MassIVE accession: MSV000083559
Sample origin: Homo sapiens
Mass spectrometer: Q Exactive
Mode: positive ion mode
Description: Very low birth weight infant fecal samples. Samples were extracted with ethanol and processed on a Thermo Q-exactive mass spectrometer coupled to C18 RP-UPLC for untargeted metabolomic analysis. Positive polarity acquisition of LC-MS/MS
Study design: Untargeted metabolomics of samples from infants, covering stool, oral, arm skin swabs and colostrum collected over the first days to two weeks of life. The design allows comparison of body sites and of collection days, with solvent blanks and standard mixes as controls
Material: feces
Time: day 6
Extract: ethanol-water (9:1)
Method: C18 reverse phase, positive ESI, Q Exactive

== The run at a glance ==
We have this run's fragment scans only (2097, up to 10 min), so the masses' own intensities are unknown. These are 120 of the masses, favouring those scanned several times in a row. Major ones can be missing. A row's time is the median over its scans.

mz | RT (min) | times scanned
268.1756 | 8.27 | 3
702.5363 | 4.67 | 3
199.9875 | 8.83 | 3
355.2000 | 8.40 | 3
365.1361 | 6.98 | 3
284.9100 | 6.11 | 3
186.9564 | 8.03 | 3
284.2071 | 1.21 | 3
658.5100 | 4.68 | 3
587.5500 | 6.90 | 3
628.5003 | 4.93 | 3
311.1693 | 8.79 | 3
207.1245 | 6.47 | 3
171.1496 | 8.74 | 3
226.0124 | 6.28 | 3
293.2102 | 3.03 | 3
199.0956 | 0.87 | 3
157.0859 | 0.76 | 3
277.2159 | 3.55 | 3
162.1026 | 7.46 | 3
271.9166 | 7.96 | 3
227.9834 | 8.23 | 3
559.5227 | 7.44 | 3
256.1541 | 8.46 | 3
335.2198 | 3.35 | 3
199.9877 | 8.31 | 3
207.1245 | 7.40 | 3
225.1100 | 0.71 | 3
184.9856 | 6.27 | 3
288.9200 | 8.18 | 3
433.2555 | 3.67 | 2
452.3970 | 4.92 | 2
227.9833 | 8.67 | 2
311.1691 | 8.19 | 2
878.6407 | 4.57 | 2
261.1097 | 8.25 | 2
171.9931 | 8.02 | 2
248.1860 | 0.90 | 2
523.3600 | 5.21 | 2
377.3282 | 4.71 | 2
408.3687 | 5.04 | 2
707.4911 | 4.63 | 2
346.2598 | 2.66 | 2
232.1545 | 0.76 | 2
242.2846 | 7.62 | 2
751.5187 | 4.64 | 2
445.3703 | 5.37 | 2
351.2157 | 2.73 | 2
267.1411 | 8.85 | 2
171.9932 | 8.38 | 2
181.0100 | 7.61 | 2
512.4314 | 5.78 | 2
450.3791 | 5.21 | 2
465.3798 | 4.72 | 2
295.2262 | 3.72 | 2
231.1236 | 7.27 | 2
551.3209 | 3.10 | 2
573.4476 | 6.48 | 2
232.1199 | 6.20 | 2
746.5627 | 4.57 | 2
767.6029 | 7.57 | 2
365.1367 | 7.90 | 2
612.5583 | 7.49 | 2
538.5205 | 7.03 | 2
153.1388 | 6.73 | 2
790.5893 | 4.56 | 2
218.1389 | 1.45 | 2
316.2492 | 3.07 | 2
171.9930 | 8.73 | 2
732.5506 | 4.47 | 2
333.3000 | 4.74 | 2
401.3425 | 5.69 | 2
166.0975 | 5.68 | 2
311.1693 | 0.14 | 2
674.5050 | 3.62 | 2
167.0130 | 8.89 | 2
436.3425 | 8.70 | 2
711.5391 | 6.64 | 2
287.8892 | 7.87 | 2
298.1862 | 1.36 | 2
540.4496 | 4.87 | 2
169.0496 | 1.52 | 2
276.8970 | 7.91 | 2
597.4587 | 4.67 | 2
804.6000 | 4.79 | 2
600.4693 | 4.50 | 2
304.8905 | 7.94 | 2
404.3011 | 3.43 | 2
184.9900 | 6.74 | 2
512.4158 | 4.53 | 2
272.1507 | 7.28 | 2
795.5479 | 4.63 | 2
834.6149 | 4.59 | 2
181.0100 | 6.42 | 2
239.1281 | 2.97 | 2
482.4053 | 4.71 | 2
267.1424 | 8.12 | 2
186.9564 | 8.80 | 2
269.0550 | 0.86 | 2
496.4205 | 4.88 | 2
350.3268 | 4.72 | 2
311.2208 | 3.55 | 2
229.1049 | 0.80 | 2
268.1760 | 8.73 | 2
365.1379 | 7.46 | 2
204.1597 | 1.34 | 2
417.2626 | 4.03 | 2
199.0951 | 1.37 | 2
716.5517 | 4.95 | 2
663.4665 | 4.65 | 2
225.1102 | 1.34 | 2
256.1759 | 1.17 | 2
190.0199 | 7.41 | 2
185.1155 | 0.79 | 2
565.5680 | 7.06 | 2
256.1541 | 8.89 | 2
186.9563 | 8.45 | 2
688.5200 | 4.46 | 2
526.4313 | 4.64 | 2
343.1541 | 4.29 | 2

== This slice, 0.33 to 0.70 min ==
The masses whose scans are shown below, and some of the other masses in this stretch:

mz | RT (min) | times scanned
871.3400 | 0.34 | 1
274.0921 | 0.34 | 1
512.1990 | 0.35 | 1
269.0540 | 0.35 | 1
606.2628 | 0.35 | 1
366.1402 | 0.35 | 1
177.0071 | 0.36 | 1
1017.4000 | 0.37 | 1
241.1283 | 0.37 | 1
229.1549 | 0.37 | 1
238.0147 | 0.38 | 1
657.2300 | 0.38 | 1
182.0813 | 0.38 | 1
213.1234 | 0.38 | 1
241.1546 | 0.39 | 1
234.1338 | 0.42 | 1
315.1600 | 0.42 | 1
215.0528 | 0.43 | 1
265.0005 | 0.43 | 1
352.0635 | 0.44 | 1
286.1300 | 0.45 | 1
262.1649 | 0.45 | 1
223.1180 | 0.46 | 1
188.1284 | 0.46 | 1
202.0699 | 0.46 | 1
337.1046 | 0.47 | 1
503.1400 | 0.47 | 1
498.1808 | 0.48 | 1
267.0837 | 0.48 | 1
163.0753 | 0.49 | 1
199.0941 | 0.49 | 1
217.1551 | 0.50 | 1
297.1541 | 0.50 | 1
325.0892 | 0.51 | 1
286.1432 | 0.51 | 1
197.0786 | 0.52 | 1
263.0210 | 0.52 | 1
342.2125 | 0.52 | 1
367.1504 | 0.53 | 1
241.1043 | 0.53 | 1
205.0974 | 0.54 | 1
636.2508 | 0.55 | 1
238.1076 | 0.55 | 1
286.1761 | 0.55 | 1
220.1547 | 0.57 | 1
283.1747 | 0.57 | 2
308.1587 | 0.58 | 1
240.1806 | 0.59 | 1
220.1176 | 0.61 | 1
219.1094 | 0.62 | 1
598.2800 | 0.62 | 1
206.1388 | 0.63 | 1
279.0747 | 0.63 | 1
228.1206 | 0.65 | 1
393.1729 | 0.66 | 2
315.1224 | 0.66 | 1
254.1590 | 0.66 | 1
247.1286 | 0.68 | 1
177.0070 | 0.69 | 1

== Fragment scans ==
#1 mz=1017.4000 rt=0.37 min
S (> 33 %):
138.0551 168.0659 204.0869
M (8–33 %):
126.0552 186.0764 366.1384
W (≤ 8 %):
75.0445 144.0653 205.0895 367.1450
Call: Best ion formula, uncertain: C38H69N2O29+. Another ion of the same compound would help confirm this.

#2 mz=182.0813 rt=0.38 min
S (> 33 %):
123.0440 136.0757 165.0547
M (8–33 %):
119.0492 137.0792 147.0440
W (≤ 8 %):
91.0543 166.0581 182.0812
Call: Neutral losses: H3N (ammonia) to 165.0547, CH2O2 (formic acid (or H2O + CO)) to 136.0757. Marker ions: 136.0757 tyrosine immonium. Tyrosine, C9H11NO3, [M+H]+, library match (level 2). SMILES NC(Cc1ccc(O)cc1)C(=O)O

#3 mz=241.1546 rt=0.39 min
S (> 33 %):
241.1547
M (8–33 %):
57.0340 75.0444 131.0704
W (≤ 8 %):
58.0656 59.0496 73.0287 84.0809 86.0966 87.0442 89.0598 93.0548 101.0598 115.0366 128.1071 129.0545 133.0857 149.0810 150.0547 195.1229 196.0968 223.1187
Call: Assigned product ions: 131.0704 C6H11O3+, 87.0442 C4H7O2+, 75.0444 C3H7O2+, 57.0340 C3H5O+. Composition C12H21N2O3+; not identified further.

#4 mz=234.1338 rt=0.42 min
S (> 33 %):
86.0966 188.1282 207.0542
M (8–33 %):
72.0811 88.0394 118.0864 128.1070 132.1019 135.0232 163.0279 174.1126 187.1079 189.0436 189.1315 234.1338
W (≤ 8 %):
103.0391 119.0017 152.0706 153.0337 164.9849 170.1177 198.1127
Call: C10H20NO5+; most likely C10H19NO5 as [M+H]+. No structure assigned. Class: Carboxylic acids and derivatives.
Structure candidates for C10H19NO5 [M+H]+, most likely first:
- CC(C)CC(NCC(O)CC(=O)O)C(=O)O (in silico) (0.11)
- CC(C)CC(NC(=O)CC(O)CO)C(=O)O (in silico) (0.03)
- other (0.86)

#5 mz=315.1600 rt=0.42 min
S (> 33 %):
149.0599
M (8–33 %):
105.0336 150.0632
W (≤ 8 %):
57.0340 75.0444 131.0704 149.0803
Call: Best ion formula, uncertain: C19H23O4+.

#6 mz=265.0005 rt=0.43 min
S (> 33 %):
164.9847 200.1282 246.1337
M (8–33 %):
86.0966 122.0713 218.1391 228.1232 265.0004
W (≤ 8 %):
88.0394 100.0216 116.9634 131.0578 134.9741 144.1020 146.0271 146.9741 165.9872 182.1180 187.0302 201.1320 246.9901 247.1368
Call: No formula scored well. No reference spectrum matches.

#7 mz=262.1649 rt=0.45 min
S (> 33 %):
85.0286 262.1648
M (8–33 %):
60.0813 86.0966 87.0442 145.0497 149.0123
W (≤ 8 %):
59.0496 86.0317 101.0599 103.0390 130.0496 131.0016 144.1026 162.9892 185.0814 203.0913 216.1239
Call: Lipid: CAR 5:0;O (C12H23NO5, [M+H]+).

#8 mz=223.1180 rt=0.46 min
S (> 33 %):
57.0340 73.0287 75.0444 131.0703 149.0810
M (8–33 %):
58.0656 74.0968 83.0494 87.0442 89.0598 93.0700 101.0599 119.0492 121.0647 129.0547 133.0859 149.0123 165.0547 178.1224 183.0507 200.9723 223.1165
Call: C9H19O6+; most likely C9H18O6 as [M+H]+. No structure assigned.

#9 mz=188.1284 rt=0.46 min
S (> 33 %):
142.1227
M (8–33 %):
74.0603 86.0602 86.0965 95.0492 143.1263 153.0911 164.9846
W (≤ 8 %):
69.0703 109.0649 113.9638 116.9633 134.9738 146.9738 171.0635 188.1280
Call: Assigned ions: 142.1227 C8H16NO+, 86.0965 C5H12N+. Composition C9H18NO3+; not identified further. Possibly formed in the source.

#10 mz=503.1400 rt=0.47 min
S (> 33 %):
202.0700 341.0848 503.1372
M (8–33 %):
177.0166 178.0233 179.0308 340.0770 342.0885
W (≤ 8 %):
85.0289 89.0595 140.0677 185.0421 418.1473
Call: C19H28NaO14+; most likely C19H28O14 as [M+Na]+. No structure assigned. Class: Organooxygen compounds.

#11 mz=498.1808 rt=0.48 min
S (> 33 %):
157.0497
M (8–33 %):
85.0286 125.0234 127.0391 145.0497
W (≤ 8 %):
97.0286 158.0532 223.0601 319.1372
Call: Comes out with scan 10, and the two masses fit one molecule, C19H28O14, as [M+Na]+ there and [M+NH4]+ here. So this ion is probably C19H32NO14+.

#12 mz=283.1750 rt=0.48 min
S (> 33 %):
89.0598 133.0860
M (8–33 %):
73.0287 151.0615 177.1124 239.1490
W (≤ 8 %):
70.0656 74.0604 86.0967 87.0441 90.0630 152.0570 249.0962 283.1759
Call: [M+H]+ of C12H26O7. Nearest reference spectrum Hexaethylene glycol, OCCOCCOCCOCCOCCOCCO; the fit is partial, so an isomer is as likely.

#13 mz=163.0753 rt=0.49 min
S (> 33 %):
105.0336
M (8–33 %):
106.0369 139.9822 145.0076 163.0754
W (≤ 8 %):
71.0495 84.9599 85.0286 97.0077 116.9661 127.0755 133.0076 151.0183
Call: Assigned product ions: 105.0336 C7H5O+, 85.0286 C4H5O2+. Composition C10H11O2+; not identified further.

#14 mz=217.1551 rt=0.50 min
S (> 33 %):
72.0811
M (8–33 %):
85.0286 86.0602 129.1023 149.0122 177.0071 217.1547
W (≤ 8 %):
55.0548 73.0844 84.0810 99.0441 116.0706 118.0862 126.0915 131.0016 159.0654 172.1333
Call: C10H21N2O3+; most likely C10H20N2O3 as [M+H]+. No structure assigned.
Structure candidates for C10H20N2O3 [M+H]+, most likely first:
- Valylvaline, CC(C)C(N)C(=O)NC(C(=O)O)C(C)C (0.21)
- 2-(2-aminopentanoylamino)-3-methylbutanoic acid, CCCC(N)C(=O)NC(C(=O)O)C(C)C (0.03)
- other (0.76)

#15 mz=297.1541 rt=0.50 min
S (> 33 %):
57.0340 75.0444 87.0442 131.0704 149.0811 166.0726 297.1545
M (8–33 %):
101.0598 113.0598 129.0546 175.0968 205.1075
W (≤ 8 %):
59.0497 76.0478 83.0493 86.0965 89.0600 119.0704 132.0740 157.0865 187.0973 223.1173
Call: Composition C12H25O8+; not identified further.

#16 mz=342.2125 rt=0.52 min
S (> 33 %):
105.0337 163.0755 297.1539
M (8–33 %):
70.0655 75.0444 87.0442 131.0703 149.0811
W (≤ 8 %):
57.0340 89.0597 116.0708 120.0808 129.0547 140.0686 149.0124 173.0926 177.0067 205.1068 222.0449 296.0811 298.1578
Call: Neutral losses: C2H7N to 297.1539. Best ion formula, uncertain: C14H32NO8+.

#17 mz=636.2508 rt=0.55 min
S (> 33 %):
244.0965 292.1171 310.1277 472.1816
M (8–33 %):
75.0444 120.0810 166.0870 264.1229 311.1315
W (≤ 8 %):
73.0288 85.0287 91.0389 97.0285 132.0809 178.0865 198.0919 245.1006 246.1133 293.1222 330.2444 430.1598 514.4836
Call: Assigned product ions: 310.1277 C15H20NO6+, 292.1171 C15H18NO5+, 244.0965 C14H14NO3+. C27H42NO16+; most likely C27H41NO16 as [M+H]+. No structure assigned.

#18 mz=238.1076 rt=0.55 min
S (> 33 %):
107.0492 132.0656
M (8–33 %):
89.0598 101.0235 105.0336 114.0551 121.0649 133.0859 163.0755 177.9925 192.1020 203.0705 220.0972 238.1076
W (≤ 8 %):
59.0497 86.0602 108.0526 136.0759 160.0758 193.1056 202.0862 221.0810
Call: Assigned product ions: 132.0656 C5H10NO3+, 107.0492 C7H7O+. C12H16NO4+; most likely C12H15NO4 as [M+H]+. No structure assigned.
Structure candidates for C12H15NO4 [M+H]+, most likely first:
- 5-amino-6-(4-hydroxyphenyl)-4-oxohexanoic acid, NC(Cc1ccc(O)cc1)C(=O)CCC(=O)O (0.44)
- other (0.56)

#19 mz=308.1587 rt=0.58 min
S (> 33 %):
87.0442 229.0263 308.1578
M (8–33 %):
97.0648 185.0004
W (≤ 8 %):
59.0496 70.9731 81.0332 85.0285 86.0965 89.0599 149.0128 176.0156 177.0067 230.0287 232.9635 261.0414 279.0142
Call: Best ion formula, uncertain: C13H23N3NaO4+. Another ion of the same compound would help confirm this.

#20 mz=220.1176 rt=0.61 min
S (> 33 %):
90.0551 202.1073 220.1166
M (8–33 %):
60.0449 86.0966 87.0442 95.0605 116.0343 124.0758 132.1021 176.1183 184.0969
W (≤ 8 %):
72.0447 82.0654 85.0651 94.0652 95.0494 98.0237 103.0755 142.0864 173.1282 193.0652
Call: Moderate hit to pantothenic acid, CC(C)(CO)C(O)C(=O)NCCC(=O)O; C9H17NO5 as [M+H]+. The formula is firmer than the structure.

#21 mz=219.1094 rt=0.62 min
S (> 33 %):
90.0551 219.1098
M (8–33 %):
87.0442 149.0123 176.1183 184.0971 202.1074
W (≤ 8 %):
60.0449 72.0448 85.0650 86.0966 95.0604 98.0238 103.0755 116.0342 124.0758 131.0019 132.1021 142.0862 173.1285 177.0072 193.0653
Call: By mass alone: 116.0342 C4H6NO3+, 95.0604 C5H7N2+, 90.0551 C3H8NO2+, 87.0442 C4H7O2+, 60.0449 C2H6NO+. No formula scored well. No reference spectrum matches.

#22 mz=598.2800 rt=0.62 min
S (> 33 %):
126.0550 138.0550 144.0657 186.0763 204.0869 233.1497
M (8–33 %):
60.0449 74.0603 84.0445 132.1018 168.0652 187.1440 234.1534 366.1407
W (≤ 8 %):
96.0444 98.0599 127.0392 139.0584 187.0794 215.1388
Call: Fragment formulas: 233.1497 C10H21N2O4+, 204.0869 C8H14NO5+, 186.0763 C8H12NO4+, 144.0657 C6H10NO3+, 138.0550 C7H8NO2+, 126.0550 C6H8NO2+. C24H44N3O14+; most likely C24H43N3O14 as [M+H]+. No structure assigned.
Structure candidates for C24H43N3O14 [M+H]+, most likely first:
- CCC(C)C(NC(=O)C(N)C(C)OC1OC(CO)C(O)C(OC2OC(CO)C(O)C(O)C2O)C1NC(C)=O)C(=O)O (in silico) (0.08)
- CC(=O)NC1C(OC(C)C(N)C(=O)NC(CC(C)C)C(=O)O)OC(CO)C(O)C1OC1OC(CO)C(O)C(O)C1O (in silico) (0.04)
- other (0.88)

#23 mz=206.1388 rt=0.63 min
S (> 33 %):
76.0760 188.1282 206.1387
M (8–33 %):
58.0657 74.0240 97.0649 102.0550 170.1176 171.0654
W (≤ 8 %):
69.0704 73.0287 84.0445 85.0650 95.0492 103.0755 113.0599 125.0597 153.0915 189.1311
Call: Level 3: C9H19NO4 | [M+H]+ | Dexpanthenol or isomer | CC(C)(CO)C(O)C(=O)NCCCO

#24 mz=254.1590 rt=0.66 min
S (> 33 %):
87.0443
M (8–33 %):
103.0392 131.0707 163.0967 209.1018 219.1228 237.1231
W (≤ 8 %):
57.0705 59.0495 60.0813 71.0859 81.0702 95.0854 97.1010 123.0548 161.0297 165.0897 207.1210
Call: Peaks explained: 131.0707 C6H11O3+, 87.0443 C4H7O2+. C10H24NO6+; most likely C10H20O6 as [M+NH4]+. No structure assigned.

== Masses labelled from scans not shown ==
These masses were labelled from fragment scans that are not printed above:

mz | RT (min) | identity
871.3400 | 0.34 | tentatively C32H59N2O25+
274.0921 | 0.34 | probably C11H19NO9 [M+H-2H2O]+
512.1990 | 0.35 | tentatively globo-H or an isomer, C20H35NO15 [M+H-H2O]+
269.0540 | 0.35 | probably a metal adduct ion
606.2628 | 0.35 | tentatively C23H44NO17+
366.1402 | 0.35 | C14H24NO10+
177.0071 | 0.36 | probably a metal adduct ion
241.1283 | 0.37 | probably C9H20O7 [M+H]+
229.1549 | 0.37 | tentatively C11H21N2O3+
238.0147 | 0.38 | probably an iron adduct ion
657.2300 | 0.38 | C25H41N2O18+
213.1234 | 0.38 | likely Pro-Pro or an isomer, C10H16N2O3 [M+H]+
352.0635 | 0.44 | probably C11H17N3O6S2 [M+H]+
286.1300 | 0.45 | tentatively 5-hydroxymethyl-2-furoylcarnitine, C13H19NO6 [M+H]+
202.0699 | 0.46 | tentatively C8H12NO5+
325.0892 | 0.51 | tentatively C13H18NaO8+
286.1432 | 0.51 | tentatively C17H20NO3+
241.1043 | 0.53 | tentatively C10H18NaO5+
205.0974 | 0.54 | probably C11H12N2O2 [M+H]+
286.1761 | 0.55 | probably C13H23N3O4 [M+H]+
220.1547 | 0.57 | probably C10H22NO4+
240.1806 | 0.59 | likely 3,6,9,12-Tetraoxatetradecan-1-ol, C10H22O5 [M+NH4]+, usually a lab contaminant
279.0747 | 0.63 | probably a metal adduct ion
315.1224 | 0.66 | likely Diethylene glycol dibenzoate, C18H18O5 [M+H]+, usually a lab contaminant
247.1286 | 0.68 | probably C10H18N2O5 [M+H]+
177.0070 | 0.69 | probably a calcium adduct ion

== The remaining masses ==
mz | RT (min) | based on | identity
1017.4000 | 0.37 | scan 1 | tentatively C38H69N2O29+
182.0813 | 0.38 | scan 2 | putatively Tyrosine, C9H11NO3 [M+H]+
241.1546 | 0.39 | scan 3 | C12H21N2O3+
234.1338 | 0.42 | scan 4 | probably C10H19NO5 [M+H]+
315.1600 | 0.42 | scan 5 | tentatively C19H23O4+
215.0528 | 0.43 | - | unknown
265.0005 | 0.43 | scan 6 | unknown
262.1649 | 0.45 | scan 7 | CAR 5:0;O, C12H23NO5 [M+H]+
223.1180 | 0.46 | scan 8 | probably C9H18O6 [M+H]+
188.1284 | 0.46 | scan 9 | C9H18NO3+
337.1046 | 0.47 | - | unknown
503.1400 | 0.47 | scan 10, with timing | probably [M+Na]+ of the molecule that gives 498.1808 (C19H28O14)
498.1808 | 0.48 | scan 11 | probably C19H28O14 [M+NH4]+
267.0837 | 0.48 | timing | probably [M+2Na-H]+ of the molecule that gives 223.1180 (C9H18O6)
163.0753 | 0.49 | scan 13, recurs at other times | C10H11O2+ (perhaps background, or a peak's tail)
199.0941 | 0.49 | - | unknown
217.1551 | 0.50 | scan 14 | probably C10H20N2O3 [M+H]+
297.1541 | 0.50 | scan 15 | C12H25O8+
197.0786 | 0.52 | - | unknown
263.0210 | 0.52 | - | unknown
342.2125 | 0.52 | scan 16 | tentatively C14H32NO8+
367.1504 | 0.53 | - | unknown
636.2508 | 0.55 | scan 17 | probably C27H41NO16 [M+H]+
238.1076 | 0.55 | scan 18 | probably C12H15NO4 [M+H]+
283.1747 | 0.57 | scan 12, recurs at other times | tentatively Hexaethylene glycol or an isomer, C12H26O7 [M+H]+, usually a lab contaminant (perhaps background, or a peak's tail)
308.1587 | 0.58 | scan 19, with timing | probably [M+Na]+ of the molecule that gives 286.1761 (C13H23N3O4)
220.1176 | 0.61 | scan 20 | tentatively pantothenic acid or an isomer, C9H17NO5 [M+H]+
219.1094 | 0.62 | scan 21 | unknown
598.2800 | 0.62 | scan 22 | probably C24H43N3O14 [M+H]+
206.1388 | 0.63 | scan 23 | tentatively Dexpanthenol or an isomer, C9H19NO4 [M+H]+
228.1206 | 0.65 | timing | probably [M+Na]+ of the molecule that gives 206.1388 (tentatively Dexpanthenol or an isomer)
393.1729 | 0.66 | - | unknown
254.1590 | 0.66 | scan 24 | probably C10H20O6 [M+NH4]+

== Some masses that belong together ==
- At 0.46 min, 2 masses probably come from one molecule, C9H18O6: 223.1180 [M+H]+ and 267.0837 [M+2Na-H]+.
- At 0.48 min, 2 masses probably come from one molecule, C19H28O14: 498.1808 [M+NH4]+ and 503.1400 [M+Na]+.
- At 0.55 min, 2 masses probably come from one molecule, C13H23N3O4: 286.1761 [M+H]+ and 308.1587 [M+Na]+.
- At 0.63 min, 2 masses probably come from one molecule, tentatively Dexpanthenol or an isomer (C9H19NO4): 206.1388 [M+H]+ and 228.1206 [M+Na]+.